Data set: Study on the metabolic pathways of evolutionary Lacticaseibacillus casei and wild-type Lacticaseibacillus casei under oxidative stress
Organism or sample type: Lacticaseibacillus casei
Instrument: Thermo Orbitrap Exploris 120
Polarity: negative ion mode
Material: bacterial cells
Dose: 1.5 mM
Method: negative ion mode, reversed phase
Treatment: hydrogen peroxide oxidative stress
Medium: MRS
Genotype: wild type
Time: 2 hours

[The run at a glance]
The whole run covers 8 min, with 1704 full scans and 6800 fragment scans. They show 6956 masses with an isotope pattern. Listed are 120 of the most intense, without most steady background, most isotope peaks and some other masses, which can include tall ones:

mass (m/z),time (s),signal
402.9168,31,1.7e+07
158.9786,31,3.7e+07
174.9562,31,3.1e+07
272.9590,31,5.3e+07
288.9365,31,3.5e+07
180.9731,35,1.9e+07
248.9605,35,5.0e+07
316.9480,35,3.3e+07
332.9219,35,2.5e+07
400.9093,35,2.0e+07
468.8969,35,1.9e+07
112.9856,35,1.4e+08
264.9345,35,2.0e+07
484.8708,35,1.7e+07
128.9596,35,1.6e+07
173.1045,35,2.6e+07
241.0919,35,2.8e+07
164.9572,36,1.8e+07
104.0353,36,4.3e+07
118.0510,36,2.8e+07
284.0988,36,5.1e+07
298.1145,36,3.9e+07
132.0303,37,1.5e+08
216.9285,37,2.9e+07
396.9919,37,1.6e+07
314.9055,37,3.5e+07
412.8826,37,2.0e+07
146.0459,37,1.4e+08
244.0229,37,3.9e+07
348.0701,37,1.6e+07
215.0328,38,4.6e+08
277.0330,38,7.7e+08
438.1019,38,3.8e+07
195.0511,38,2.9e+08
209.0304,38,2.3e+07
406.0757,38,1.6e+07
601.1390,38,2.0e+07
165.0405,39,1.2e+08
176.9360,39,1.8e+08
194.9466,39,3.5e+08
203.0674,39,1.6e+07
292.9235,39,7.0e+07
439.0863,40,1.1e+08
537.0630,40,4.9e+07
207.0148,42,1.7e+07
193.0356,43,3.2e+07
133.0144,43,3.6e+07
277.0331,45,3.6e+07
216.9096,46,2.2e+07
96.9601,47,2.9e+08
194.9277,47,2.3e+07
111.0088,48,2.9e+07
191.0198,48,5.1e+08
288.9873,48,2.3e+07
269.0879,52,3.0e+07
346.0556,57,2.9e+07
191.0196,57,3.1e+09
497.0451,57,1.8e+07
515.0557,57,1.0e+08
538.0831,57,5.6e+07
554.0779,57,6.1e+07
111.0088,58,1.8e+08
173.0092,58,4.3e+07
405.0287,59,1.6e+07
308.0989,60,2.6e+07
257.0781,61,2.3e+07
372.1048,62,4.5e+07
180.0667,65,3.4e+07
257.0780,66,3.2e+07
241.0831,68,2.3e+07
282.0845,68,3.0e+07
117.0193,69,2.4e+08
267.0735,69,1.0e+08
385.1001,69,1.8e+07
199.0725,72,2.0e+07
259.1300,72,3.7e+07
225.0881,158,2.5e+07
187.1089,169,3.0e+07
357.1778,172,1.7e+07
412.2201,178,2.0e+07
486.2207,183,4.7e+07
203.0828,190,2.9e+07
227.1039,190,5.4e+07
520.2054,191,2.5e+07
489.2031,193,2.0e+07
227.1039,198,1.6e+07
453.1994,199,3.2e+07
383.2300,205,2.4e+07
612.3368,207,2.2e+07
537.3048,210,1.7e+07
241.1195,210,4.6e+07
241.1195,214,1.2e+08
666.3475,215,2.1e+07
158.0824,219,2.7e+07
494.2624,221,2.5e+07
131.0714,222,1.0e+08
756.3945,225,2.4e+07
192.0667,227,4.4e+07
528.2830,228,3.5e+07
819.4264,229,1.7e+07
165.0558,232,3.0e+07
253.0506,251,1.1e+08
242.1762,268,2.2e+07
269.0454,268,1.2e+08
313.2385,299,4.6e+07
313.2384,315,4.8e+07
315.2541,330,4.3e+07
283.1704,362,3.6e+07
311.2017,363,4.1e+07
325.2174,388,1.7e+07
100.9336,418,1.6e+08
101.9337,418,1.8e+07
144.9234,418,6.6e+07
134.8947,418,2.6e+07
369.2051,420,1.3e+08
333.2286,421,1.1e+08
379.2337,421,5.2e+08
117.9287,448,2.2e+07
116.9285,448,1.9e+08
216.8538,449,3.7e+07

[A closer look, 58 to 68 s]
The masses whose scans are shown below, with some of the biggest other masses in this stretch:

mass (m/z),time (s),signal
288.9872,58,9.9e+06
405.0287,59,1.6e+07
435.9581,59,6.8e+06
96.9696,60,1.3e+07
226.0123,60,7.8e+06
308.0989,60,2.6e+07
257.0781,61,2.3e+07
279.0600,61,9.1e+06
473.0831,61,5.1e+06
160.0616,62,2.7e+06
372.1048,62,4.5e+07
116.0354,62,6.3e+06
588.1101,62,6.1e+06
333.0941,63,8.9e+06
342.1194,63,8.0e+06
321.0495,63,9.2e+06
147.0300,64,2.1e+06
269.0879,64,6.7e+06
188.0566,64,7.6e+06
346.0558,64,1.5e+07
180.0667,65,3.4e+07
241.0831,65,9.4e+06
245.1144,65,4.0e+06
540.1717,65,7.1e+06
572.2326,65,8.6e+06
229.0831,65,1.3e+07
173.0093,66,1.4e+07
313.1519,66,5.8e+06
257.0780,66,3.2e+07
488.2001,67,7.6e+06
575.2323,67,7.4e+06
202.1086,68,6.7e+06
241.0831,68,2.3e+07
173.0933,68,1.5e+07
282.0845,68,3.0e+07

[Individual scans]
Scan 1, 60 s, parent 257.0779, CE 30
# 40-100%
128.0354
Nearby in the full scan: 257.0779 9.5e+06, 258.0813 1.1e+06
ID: Composition C10H13N2O6-; not identified further. (p = 0.99).
Fragment ions: 128.0354 C5H6NO3- (C5H7NO3 lost)

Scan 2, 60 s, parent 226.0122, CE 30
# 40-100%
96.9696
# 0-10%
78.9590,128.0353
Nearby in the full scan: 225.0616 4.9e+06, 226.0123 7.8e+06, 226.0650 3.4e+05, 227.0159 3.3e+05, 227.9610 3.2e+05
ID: Ion C5H9NO7P-, likely [M-H]- of C5H10NO7P; structure open. (p = 1.00).
Fragment ions: 78.9590 O3P- (C5H9NO4 lost); 96.9696 H2O4P- (C5H7NO3 lost); 128.0353 C5H6NO3- (H3PO4 lost)
Candidates for C5H10NO7P [M-H]-, with the chance of each: gamma-Glutamyl phosphate, NC(CCC(=O)OP(=O)(O)O)C(=O)O: 0.29; not listed: 0.71

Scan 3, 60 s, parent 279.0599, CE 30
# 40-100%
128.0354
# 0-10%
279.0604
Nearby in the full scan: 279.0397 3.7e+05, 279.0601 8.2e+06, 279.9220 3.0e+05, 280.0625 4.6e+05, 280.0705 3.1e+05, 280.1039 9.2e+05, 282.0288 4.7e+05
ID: Composition C10H12N2NaO6-; not identified further. Another ion of the same compound would help confirm this. (p = 0.97).
Fragment ions: 128.0354 C5H6NO3- (C5H6NNaO3 lost); 279.0604 C10H12N2NaO6- (precursor)

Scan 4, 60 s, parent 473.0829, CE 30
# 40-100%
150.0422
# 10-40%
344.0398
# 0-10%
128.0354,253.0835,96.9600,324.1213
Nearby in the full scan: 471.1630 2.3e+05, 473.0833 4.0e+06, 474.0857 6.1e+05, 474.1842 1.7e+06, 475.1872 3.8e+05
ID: Neutral losses: C5H7NO3 to 344.0398. By mass alone: 128.0354 C5H6NO3-. No formula scored well. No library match.

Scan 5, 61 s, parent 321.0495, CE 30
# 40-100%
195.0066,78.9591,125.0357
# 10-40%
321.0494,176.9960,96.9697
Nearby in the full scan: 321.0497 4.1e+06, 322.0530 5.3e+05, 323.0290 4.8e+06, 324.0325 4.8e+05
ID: [M-H]- of Thymidine 5'-monophosphate (C10H15N2O8P); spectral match. Cc1cn(C2CC(O)C(COP(=O)(O)O)O2)c(=O)[nH]c1=O.
Fragment ions: 78.9591 O3P- metaphosphate; 96.9697 H2O4P- dihydrogen phosphate; 125.0357 C5H5N2O2- from *n1cc(C)c(=O)[nH]c1=O; 176.9960 C5H6O5P- (C5H8N2O3 lost); 195.0066 C5H8O6P- from *C1CC(O)C(COP(=O)(O)O)O1; 321.0494 C10H14N2O8P- (precursor)

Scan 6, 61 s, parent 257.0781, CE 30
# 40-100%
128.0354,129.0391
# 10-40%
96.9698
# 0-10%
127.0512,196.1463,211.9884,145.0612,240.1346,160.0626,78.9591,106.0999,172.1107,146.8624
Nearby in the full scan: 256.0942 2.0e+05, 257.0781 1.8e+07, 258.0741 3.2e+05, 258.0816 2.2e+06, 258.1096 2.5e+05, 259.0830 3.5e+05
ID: Composition C10H13N2O6-; not identified further. (p = 0.96).
Fragment ions: 127.0512 C5H7N2O2- (C5H6O4 lost); 128.0354 C5H6NO3- (C5H7NO3 lost); 145.0612 C5H9N2O3- (C5H4O3 lost)

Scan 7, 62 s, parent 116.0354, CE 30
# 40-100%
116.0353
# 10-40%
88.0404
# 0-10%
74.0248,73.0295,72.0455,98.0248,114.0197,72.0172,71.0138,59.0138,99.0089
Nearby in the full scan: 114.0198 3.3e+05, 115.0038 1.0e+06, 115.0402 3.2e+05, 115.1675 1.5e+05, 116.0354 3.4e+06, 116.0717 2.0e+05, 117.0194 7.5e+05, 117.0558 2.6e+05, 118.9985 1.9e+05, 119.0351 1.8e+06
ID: Composition C4H6NO3-; not identified further. (p = 1.00).
Fragment ions: 59.0138 C2H3O2- (C2H3NO lost); 71.0138 C3H3O2- (CH3NO lost); 72.0455 C3H6NO- (CO2 lost); 73.0295 C3H5O2- (HNCO lost); 74.0248 C2H4NO2- (C2H2O lost); 88.0404 C3H6NO2- (CO lost); 98.0248 C4H4NO2- (H2O lost); 99.0089 C4H3O3- (NH3 lost); 116.0353 C4H6NO3- (precursor)

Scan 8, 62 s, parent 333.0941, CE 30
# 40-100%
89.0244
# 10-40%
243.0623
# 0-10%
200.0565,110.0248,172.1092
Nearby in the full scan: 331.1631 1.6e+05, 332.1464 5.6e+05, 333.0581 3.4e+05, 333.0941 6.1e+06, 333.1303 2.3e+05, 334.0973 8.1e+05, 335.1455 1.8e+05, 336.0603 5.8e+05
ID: Ion formula probably C12H17N2O9-. (p = 0.60).
Fragment ions: 89.0244 C3H5O3-; 200.0565 C8H10NO5- (C4H7NO4 lost); 243.0623 C9H11N2O6- (C3H6O3 lost)

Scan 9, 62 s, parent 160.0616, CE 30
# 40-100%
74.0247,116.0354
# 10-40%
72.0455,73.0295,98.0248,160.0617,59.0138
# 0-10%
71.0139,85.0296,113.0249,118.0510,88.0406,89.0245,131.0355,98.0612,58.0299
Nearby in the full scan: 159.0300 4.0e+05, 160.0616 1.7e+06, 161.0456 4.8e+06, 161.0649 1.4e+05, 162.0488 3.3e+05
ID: Level 3: C6H11NO4 | [M-H]- | CC(=O)NC(C(=O)O)C(C)O or isomer.
Fragment ions: 72.0455 C3H6NO- (C3H4O3 lost); 74.0247 C2H4NO2- (C4H6O2 lost); 98.0248 C4H4NO2- (C2H6O2 lost); 116.0354 C4H6NO3- (C2H4O lost); 118.0510 C4H8NO3- (C2H2O lost); 160.0617 C6H10NO4- (precursor)

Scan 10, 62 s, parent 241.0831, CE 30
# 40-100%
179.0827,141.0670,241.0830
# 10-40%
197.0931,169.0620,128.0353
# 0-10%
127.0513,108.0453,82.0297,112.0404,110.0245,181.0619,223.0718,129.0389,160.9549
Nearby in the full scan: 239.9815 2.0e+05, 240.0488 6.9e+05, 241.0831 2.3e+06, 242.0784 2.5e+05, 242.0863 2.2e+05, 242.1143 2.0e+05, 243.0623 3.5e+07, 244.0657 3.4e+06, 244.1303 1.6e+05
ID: Ion C10H13N2O5-, likely [M-H]- of C10H14N2O5; structure open. (p = 0.99).
Fragment ions: 82.0297 C4H4NO- (C6H9NO4 lost); 108.0453 C6H6NO- (C4H7NO4 lost); 110.0245 C5H4NO2- (C5H9NO3 lost); 112.0404 C5H6NO2- (C5H7NO3 lost); 127.0513 C5H7N2O2- (C5H6O3 lost); 128.0353 C5H6NO3- (C5H7NO2 lost); 141.0670 C6H9N2O2- (C4H4O3 lost); 169.0620 C7H9N2O3- (C3H4O2 lost); 179.0827 C9H11N2O2- (CH2O3 lost); 181.0619 C8H9N2O3- (C2H4O2 lost); 197.0931 C9H13N2O3- (CO2 lost); 241.0830 C10H13N2O5- (precursor)
Candidates for C10H14N2O5 [M-H]-, with the chance of each: O=C1CCC(C(=O)N2CC(O)CC2C(=O)O)N1 (in silico): 0.16; not listed: 0.84

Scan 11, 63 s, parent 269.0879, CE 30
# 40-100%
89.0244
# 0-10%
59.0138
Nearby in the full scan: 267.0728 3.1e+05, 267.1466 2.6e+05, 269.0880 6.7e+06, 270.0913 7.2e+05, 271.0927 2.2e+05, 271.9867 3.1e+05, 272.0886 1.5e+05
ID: Composition C9H17O9-; not identified further. (p = 0.99).
Fragment ions: 89.0244 C3H5O3- (C6H12O6 lost)

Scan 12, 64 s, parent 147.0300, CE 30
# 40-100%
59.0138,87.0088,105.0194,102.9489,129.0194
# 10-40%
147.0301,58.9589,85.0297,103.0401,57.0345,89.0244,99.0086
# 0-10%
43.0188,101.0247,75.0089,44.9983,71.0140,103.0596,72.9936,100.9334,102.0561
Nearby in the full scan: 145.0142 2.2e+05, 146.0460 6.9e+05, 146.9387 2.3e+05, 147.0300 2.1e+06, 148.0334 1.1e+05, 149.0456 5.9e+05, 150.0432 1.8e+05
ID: Composition C5H7O5-; not identified further. (p = 1.00).
Fragment ions: 43.0188 C2H3O- (C3H4O4 lost); 44.9983 CHO2- (C4H6O3 lost); 57.0345 C3H5O- (C2H2O4 lost); 59.0138 C2H3O2- (C3H4O3 lost); 71.0140 C3H3O2- (C2H4O3 lost); 75.0089 C2H3O3- (C3H4O2 lost); 85.0297 C4H5O2- (CH2O3 lost); 87.0088 C3H3O3- (C2H4O2 lost); 89.0244 C3H5O3- (C2H2O2 lost); 99.0086 C4H3O3- (CH4O2 lost); 101.0247 C4H5O3- (CH2O2 lost); 103.0401 C4H7O3- (CO2 lost); 105.0194 C3H5O4- (C2H2O lost); 129.0194 C5H5O4- (H2O lost); 147.0301 C5H7O5- (precursor)

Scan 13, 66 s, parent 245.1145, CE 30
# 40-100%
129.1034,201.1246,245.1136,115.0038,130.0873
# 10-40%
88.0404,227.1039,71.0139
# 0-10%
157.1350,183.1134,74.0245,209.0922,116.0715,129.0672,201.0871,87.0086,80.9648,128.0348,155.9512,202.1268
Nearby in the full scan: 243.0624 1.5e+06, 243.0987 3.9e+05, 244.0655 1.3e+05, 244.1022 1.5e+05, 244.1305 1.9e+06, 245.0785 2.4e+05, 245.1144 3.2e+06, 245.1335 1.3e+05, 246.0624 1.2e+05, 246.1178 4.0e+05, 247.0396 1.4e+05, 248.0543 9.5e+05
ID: Composition C10H17N2O5-; not identified further. (p = 1.00).
Fragment ions: 71.0139 C3H3O2- (C7H14N2O3 lost); 74.0245 C2H4NO2- (C8H13NO3 lost); 88.0404 C3H6NO2- (C7H11NO3 lost); 115.0038 C4H3O4- (C6H14N2O lost); 116.0715 C5H10NO2- (C5H7NO3 lost); 129.1034 C6H13N2O- (C4H4O4 lost); 130.0873 C6H12NO2- (C4H5NO3 lost); 157.1350 C8H17N2O- (C2O4 lost); 183.1134 C9H15N2O2- (CH2O3 lost); 201.1246 C9H17N2O3- (CO2 lost); 227.1039 C10H15N2O4- (H2O lost); 245.1136 C10H17N2O5- (precursor)

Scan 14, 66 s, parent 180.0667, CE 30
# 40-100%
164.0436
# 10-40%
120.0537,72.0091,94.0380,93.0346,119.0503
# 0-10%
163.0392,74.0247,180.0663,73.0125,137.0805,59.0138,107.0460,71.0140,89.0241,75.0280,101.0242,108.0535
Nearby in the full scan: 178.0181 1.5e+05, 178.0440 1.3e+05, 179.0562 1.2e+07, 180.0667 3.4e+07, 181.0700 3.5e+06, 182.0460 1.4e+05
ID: Composition C9H10NO3-; not identified further. Some main peaks are unassigned, so the spectrum may be mixed.

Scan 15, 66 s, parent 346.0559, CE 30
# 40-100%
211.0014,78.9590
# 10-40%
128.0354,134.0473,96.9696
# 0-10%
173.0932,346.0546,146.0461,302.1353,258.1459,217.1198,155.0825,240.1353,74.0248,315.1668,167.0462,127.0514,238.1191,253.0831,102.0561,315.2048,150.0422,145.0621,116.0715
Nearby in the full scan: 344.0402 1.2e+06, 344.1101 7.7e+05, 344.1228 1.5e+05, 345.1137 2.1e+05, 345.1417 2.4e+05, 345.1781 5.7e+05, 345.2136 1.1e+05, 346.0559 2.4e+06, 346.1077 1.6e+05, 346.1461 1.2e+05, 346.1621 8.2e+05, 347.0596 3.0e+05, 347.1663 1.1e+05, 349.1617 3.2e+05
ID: Ion C10H13N5O7P-, likely [M-H]- of C10H14N5O7P; structure open. (p = 0.99).
Fragment ions: 78.9590 O3P-; 96.9696 H2O4P-; 128.0354 C5H6NO3-; 134.0473 C5H4N5-; 146.0461 C5H8NO4-; 155.0825 C7H11N2O2- (C3H2N3O5P lost); 173.0932 C7H13N2O3- (C3N3O4P lost); 211.0014 C5H8O7P- (C5H5N5 lost); 346.0546 C10H13N5O7P- (precursor)
Candidates for C10H14N5O7P [M-H]-, with the chance of each: 2'-Adenylic acid, Nc1ncnc2c1ncn2C1OC(CO)C(O)C1OP(=O)(O)O: 0.14; 3'-AMP, Nc1ncnc2c1ncn2C1OC(CO)C(OP(=O)(O)O)C1O: 0.10; not listed: 0.76

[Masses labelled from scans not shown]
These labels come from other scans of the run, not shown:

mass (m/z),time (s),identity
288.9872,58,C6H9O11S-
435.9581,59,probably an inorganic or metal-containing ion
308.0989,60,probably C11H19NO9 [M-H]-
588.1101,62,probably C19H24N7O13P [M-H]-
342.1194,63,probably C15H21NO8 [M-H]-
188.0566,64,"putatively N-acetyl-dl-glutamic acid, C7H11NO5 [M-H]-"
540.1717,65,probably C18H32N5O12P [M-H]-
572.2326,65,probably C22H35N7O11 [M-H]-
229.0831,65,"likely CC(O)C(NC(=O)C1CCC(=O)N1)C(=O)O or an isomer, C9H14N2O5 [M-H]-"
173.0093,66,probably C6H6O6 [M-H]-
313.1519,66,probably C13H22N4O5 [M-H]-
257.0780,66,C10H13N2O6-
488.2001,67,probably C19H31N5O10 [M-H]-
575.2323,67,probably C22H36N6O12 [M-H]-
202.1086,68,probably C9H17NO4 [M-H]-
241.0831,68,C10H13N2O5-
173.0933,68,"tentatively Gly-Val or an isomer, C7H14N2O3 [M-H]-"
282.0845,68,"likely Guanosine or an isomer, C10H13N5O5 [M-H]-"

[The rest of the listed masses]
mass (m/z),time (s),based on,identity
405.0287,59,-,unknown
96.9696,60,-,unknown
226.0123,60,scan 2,probably C5H10NO7P [M-H]-
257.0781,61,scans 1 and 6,C10H13N2O6-
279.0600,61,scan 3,probably C10H12N2NaO6-
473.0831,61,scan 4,unknown
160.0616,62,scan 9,"tentatively CC(=O)NC(C(=O)O)C(C)O or an isomer, C6H11NO4 [M-H]-"
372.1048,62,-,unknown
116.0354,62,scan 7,C4H6NO3-
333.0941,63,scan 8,tentatively C12H17N2O9-
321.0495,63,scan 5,"putatively Thymidine 5'-monophosphate, C10H15N2O8P [M-H]-"
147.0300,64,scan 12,C5H7O5-
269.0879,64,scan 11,C9H17O9-
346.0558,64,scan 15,probably C10H14N5O7P [M-H]-
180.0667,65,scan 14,probably C9H10NO3- (the spectrum may be mixed)
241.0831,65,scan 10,probably C10H14N2O5 [M-H]-
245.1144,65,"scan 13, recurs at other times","C10H17N2O5- (perhaps background, or a peak's tail)"